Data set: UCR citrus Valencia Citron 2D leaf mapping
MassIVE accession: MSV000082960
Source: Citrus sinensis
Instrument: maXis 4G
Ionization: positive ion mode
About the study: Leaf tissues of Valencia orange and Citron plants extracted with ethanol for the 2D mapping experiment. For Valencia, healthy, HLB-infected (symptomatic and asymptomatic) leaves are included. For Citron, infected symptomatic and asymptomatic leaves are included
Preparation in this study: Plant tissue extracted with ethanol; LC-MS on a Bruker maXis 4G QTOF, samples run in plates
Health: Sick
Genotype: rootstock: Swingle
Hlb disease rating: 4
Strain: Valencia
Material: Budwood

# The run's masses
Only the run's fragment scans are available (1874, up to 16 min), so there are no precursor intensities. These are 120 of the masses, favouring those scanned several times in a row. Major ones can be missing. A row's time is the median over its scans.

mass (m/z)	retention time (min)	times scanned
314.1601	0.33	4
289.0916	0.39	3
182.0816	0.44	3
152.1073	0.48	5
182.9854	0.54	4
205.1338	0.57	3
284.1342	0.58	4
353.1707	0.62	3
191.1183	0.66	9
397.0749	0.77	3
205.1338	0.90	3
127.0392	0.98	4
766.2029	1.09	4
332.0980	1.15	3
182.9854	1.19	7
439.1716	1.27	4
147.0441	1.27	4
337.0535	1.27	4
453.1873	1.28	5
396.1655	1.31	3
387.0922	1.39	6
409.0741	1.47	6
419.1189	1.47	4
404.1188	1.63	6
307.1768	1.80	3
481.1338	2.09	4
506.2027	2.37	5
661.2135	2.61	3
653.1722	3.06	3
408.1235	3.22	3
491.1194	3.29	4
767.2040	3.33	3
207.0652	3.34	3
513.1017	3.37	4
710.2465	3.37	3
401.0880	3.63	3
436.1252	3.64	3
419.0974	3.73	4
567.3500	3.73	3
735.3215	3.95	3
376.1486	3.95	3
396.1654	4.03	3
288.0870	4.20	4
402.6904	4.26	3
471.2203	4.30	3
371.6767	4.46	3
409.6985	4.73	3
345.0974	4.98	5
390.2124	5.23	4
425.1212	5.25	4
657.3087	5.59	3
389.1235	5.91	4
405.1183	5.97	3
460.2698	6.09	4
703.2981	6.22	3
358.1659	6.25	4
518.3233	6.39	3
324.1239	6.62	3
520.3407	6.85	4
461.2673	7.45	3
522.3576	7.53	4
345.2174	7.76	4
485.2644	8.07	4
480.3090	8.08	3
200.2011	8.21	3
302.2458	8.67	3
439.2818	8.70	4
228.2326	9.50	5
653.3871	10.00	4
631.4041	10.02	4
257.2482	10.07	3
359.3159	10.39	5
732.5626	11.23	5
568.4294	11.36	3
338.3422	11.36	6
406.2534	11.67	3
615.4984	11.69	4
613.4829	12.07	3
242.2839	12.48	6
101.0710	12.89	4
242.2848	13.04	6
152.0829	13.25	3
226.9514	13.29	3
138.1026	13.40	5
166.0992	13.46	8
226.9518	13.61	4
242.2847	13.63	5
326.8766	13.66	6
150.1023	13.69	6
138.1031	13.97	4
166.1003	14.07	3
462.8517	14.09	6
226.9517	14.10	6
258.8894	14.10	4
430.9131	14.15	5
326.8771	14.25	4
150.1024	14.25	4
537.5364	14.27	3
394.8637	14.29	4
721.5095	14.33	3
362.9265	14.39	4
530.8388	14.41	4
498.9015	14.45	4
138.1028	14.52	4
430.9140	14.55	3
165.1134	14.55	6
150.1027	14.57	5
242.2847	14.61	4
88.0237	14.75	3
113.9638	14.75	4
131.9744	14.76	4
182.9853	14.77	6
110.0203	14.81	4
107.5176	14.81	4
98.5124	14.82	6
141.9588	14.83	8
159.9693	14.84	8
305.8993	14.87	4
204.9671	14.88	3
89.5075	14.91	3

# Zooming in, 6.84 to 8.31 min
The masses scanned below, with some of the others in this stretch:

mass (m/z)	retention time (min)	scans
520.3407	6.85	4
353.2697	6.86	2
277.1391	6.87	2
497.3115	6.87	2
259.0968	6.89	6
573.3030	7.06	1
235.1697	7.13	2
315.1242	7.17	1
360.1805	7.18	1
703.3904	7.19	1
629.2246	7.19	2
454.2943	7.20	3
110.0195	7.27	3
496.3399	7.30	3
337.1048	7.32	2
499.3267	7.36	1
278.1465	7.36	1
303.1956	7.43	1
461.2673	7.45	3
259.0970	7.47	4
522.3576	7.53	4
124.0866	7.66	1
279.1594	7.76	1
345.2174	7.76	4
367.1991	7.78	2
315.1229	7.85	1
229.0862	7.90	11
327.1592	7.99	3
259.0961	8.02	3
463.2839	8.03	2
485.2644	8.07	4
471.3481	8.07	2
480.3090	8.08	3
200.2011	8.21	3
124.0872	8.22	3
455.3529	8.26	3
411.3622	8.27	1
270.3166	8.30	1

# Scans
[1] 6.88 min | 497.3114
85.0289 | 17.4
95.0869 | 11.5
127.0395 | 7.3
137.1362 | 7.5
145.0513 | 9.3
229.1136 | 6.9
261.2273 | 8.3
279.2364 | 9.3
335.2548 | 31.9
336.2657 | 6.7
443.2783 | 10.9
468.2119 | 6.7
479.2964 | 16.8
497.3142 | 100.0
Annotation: The ion is C27H45O8+. This scan alone may not settle the call.

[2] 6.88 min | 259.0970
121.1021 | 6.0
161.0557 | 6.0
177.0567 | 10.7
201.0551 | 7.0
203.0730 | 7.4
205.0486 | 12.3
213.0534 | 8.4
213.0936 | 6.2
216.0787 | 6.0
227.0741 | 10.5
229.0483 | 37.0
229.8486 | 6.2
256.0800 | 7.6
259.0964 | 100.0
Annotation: The ion is C15H15O4+.

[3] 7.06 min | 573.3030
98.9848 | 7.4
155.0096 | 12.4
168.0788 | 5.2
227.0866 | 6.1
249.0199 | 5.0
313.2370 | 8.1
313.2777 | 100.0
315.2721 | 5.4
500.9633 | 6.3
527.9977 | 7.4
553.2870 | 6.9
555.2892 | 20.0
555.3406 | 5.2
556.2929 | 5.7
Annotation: Ion formula probably C25H50O12P+. This scan alone may not settle the call. Much of the strong signal is not assigned to this ion.

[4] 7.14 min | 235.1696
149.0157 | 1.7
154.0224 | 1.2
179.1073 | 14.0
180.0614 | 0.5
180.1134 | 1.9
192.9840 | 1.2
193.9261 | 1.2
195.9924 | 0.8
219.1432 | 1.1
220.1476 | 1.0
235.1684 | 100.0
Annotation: Ion formula probably C15H23O2+. This scan alone may not settle the call. Estimated probability 0.89.
Assigned peaks: 179.1073: C11H15O2+ (C4H8 lost); 235.1684: precursor

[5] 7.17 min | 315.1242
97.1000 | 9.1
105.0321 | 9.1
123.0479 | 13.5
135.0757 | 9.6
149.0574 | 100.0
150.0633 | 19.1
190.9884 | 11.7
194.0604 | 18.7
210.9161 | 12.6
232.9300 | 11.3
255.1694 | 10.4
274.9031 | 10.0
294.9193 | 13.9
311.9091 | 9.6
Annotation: Ion formula probably C18H19O5+. This scan alone may not settle the call. Much of the strong signal is not assigned to this ion.

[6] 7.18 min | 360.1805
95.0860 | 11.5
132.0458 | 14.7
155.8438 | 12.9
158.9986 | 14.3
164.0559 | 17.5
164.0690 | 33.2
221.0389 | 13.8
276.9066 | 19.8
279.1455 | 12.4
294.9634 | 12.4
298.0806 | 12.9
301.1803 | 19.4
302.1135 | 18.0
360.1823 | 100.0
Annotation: Ion formula probably C20H26NO5+.

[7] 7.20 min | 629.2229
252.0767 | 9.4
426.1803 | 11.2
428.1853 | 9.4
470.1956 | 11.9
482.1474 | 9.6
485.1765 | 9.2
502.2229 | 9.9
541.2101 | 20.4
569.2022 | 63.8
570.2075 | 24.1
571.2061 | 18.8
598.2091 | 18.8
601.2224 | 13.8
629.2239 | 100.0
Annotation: Losses from the precursor: C2H4O2 to 569.2022.

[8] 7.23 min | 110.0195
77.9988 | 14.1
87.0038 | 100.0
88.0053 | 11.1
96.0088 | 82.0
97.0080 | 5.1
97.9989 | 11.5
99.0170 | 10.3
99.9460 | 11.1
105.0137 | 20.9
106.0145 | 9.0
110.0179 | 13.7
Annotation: Reads as inorganic or metal-containing ion. This scan alone may not settle the call. Estimated probability 0.80.

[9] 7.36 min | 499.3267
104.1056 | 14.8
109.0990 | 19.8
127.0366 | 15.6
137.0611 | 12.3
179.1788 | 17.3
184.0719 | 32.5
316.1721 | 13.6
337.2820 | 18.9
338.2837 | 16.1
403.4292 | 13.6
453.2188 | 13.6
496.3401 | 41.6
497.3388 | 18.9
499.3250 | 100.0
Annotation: Not annotated.

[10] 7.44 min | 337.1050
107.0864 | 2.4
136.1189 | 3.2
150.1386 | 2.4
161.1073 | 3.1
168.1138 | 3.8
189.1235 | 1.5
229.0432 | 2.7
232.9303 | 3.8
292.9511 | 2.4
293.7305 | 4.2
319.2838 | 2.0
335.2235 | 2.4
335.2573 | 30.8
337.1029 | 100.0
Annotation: Low-mass fragments fit 161.1073 C10H13N2+, 107.0864 C8H11+.

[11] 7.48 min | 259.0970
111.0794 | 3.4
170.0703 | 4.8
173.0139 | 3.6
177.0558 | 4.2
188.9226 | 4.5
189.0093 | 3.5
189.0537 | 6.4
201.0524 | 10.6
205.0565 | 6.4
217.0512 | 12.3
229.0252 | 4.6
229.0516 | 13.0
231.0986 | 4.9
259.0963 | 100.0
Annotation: Ion formula probably C15H15O4+.

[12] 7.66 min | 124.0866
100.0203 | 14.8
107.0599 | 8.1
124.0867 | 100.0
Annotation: Ion formula probably C6H10N3+. This scan alone may not settle the call.

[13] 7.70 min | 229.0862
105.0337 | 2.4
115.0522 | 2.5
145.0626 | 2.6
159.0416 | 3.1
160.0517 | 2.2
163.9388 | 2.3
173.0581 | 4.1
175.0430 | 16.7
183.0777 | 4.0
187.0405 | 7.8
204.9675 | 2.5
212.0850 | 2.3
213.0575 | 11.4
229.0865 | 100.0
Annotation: The ion is C14H13O3+.

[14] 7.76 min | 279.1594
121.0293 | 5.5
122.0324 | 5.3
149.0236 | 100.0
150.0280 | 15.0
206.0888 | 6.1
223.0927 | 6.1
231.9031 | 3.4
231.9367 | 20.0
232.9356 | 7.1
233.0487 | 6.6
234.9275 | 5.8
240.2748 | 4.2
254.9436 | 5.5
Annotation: Likely formula C16H22O4 ([M+H]+, ion C16H23O4+). Estimated probability 0.92. Likely class: Benzene and substituted derivatives.
Ranked candidates for C16H22O4 [M+H]+: Dibutyl phthalate, CCCCOC(=O)c1ccccc1C(=O)OCCCC (0.27); Diisobutyl phthalate, CC(C)COC(=O)c1ccccc1C(=O)OCC(C)C (0.06); Octyl hydrogen phthalate, CCCCCCCCOC(=O)c1ccccc1C(=O)O (0.05); Butyl isobutyl phthalate, CCCCOC(=O)c1ccccc1C(=O)OCC(C)C (0.03); something else (0.59)
Assigned peaks: 121.0293: C7H5O2+ (C9H18O2 lost); 149.0236: C8H5O3+ (C8H18O lost)

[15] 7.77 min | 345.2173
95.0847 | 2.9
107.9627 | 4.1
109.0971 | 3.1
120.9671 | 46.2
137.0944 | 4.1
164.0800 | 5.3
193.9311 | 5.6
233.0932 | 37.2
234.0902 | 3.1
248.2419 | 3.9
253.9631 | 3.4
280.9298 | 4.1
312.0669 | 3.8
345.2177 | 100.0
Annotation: Ion formula probably C16H35NaO4P+.

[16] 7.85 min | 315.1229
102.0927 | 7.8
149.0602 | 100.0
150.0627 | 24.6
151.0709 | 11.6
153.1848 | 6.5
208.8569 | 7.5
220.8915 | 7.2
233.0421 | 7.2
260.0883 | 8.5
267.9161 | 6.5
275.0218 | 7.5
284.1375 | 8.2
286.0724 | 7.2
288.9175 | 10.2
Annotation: Ion formula probably C18H19O5+. Estimated probability 0.81.
Ranked candidates for C18H18O5 [M+H]+: Diethylene glycol dibenzoate, O=C(OCCOCCOC(=O)c1ccccc1)c1ccccc1 (0.12); 3-(3,4-dimethoxyphenyl)-7-methoxy-2,3-dihydrochromen-4-one, COc1ccc2c(c1)OCC(c1ccc(OC)c(OC)c1)C2=O (0.04); something else (0.84)
Assigned peaks: 149.0602: C9H9O2+ (C9H10O3 lost)

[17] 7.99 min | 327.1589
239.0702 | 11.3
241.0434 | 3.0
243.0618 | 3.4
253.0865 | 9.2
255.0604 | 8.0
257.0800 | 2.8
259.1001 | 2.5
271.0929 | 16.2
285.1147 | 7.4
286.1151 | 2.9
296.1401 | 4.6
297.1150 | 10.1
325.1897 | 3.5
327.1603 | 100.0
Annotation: The ion is C20H23O4+.

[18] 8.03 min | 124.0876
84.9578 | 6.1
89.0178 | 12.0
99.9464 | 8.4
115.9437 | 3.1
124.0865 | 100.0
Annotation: Ion formula probably C6H10N3+. This scan alone may not settle the call.

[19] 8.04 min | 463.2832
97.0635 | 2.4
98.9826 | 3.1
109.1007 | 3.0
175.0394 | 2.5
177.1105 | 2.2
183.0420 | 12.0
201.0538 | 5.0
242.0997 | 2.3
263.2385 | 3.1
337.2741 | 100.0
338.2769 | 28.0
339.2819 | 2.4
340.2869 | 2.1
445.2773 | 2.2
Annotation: Tentatively CCCCCC=CCC=CCCCCCCCC(=O)OCC(O)COP(=O)(O)OCC or a related isomer (C23H43O7P, [M+H]+). This scan alone may not settle the call. Estimated probability 0.66.
Assigned peaks: 183.0420: C5H12O5P+; 337.2741: C21H37O3+ (C2H7O4P lost)

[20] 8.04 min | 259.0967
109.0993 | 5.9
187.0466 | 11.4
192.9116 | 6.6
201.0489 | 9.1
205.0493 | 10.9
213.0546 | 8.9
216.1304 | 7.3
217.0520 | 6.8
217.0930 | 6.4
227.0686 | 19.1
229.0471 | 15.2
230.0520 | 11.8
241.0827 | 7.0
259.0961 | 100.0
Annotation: Ion formula probably C15H15O4+.

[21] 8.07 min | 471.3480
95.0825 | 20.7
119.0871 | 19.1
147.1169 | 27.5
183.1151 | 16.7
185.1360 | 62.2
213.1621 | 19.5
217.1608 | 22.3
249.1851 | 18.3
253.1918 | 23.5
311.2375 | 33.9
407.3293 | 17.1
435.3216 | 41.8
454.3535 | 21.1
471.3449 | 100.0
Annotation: The ion is C30H47O4+.

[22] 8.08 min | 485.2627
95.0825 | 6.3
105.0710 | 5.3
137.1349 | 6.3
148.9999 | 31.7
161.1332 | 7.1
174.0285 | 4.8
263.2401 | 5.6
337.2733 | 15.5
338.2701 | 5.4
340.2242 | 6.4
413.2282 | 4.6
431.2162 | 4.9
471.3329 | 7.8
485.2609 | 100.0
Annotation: Comes out with scan 19, and together they fit one molecule, C23H43O7P, as [M+H]+ there and [M+Na]+ here. Going by this scan only: Low-mass fragments fit 161.1332 C12H17+.

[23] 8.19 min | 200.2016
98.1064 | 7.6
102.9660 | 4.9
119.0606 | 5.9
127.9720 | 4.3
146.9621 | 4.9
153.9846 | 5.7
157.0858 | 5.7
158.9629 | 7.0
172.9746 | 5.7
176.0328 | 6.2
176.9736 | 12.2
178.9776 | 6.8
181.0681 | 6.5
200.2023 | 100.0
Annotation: Ion formula probably C12H26NO+. This scan alone may not settle the call.

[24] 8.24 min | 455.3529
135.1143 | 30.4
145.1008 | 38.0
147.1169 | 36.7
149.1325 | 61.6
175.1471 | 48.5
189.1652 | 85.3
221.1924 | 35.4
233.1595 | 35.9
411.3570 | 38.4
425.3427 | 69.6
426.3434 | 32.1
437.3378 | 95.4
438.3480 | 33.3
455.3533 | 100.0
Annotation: Likely formula C30H46O3 ([M+H]+, ion C30H47O3+).

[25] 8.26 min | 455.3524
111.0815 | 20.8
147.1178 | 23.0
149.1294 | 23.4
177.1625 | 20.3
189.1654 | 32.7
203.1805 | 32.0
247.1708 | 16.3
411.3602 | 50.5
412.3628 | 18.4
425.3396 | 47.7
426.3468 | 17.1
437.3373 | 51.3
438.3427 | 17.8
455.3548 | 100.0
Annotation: Likely formula C30H46O3 ([M+H]+, ion C30H47O3+).

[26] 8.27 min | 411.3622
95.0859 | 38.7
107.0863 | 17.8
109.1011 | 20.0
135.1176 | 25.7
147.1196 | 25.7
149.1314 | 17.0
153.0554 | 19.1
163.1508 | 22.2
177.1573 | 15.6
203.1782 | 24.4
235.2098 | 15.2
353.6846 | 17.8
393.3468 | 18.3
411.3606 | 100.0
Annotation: Low-mass fragments fit 153.0554 C8H9O3+, 135.1176 C10H15+, 109.1011 C8H13+, 107.0863 C8H11+, 95.0859 C7H11+.

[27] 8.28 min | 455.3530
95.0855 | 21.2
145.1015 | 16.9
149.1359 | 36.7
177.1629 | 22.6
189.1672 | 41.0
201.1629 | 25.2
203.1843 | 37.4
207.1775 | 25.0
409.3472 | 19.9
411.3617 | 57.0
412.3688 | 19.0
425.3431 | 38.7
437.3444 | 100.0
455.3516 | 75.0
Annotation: The ion is C30H47O3+.

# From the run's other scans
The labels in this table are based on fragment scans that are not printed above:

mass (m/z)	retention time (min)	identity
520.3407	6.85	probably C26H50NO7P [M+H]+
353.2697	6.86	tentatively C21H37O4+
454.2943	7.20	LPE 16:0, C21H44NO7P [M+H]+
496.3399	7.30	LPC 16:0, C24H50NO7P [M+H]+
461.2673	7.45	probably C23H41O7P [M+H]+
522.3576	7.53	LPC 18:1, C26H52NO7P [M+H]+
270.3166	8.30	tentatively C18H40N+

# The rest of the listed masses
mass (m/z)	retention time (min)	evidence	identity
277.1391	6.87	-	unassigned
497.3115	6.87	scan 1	probably C27H45O8+
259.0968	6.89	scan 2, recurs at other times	probably C15H15O4+ (perhaps background, or a peak's tail)
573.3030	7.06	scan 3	tentatively C25H50O12P+ (the spectrum may be mixed)
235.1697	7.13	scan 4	tentatively C15H23O2+
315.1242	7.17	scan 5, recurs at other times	tentatively C18H19O5+ (the spectrum may be mixed) (perhaps background, or a peak's tail)
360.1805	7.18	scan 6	tentatively C20H26NO5+
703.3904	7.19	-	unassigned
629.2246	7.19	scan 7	unassigned
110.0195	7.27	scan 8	probably an inorganic or metal-containing ion
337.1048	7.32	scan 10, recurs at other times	unassigned (perhaps background, or a peak's tail)
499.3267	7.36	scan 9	unassigned
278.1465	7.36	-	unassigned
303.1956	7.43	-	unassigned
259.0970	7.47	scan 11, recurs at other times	tentatively C15H15O4+ (perhaps background, or a peak's tail)
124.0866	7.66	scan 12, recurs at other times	tentatively C6H10N3+ (perhaps background, or a peak's tail)
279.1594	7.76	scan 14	probably C16H22O4 [M+H]+
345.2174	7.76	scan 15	tentatively C16H35NaO4P+
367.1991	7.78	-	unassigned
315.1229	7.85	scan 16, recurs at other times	tentatively C18H19O5+ (perhaps background, or a peak's tail)
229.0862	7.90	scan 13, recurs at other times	probably C14H13O3+ (perhaps background, or a peak's tail)
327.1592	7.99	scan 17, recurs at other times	probably C20H23O4+ (perhaps background, or a peak's tail)
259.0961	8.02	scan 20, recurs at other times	tentatively C15H15O4+ (perhaps background, or a peak's tail)
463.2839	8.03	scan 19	tentatively CCCCCC=CCC=CCCCCCCCC(=O)OCC(O)COP(=O)(O)OCC or an isomer, C23H43O7P [M+H]+
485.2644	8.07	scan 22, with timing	probably [M+Na]+ of the molecule that gives 463.2839 (tentatively CCCCCC=CCC=CCCCCCCCC(=O)OCC(O)COP(=O)(O)OCC or an isomer)
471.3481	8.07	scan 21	probably C30H47O4+
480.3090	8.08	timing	probably [M+NH4]+ of the molecule that gives 463.2839 (tentatively CCCCCC=CCC=CCCCCCCCC(=O)OCC(O)COP(=O)(O)OCC or an isomer)
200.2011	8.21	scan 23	tentatively C12H26NO+
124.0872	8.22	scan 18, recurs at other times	tentatively C6H10N3+ (perhaps background, or a peak's tail)
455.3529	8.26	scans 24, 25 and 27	probably C30H46O3 [M+H]+
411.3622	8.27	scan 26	unassigned

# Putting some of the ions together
- At 8.03 min, 3 masses probably come from one molecule, tentatively CCCCCC=CCC=CCCCCCCCC(=O)OCC(O)COP(=O)(O)OCC or an isomer (C23H43O7P): 463.2839 [M+H]+, 485.2644 [M+Na]+ and 480.3090 [M+NH4]+.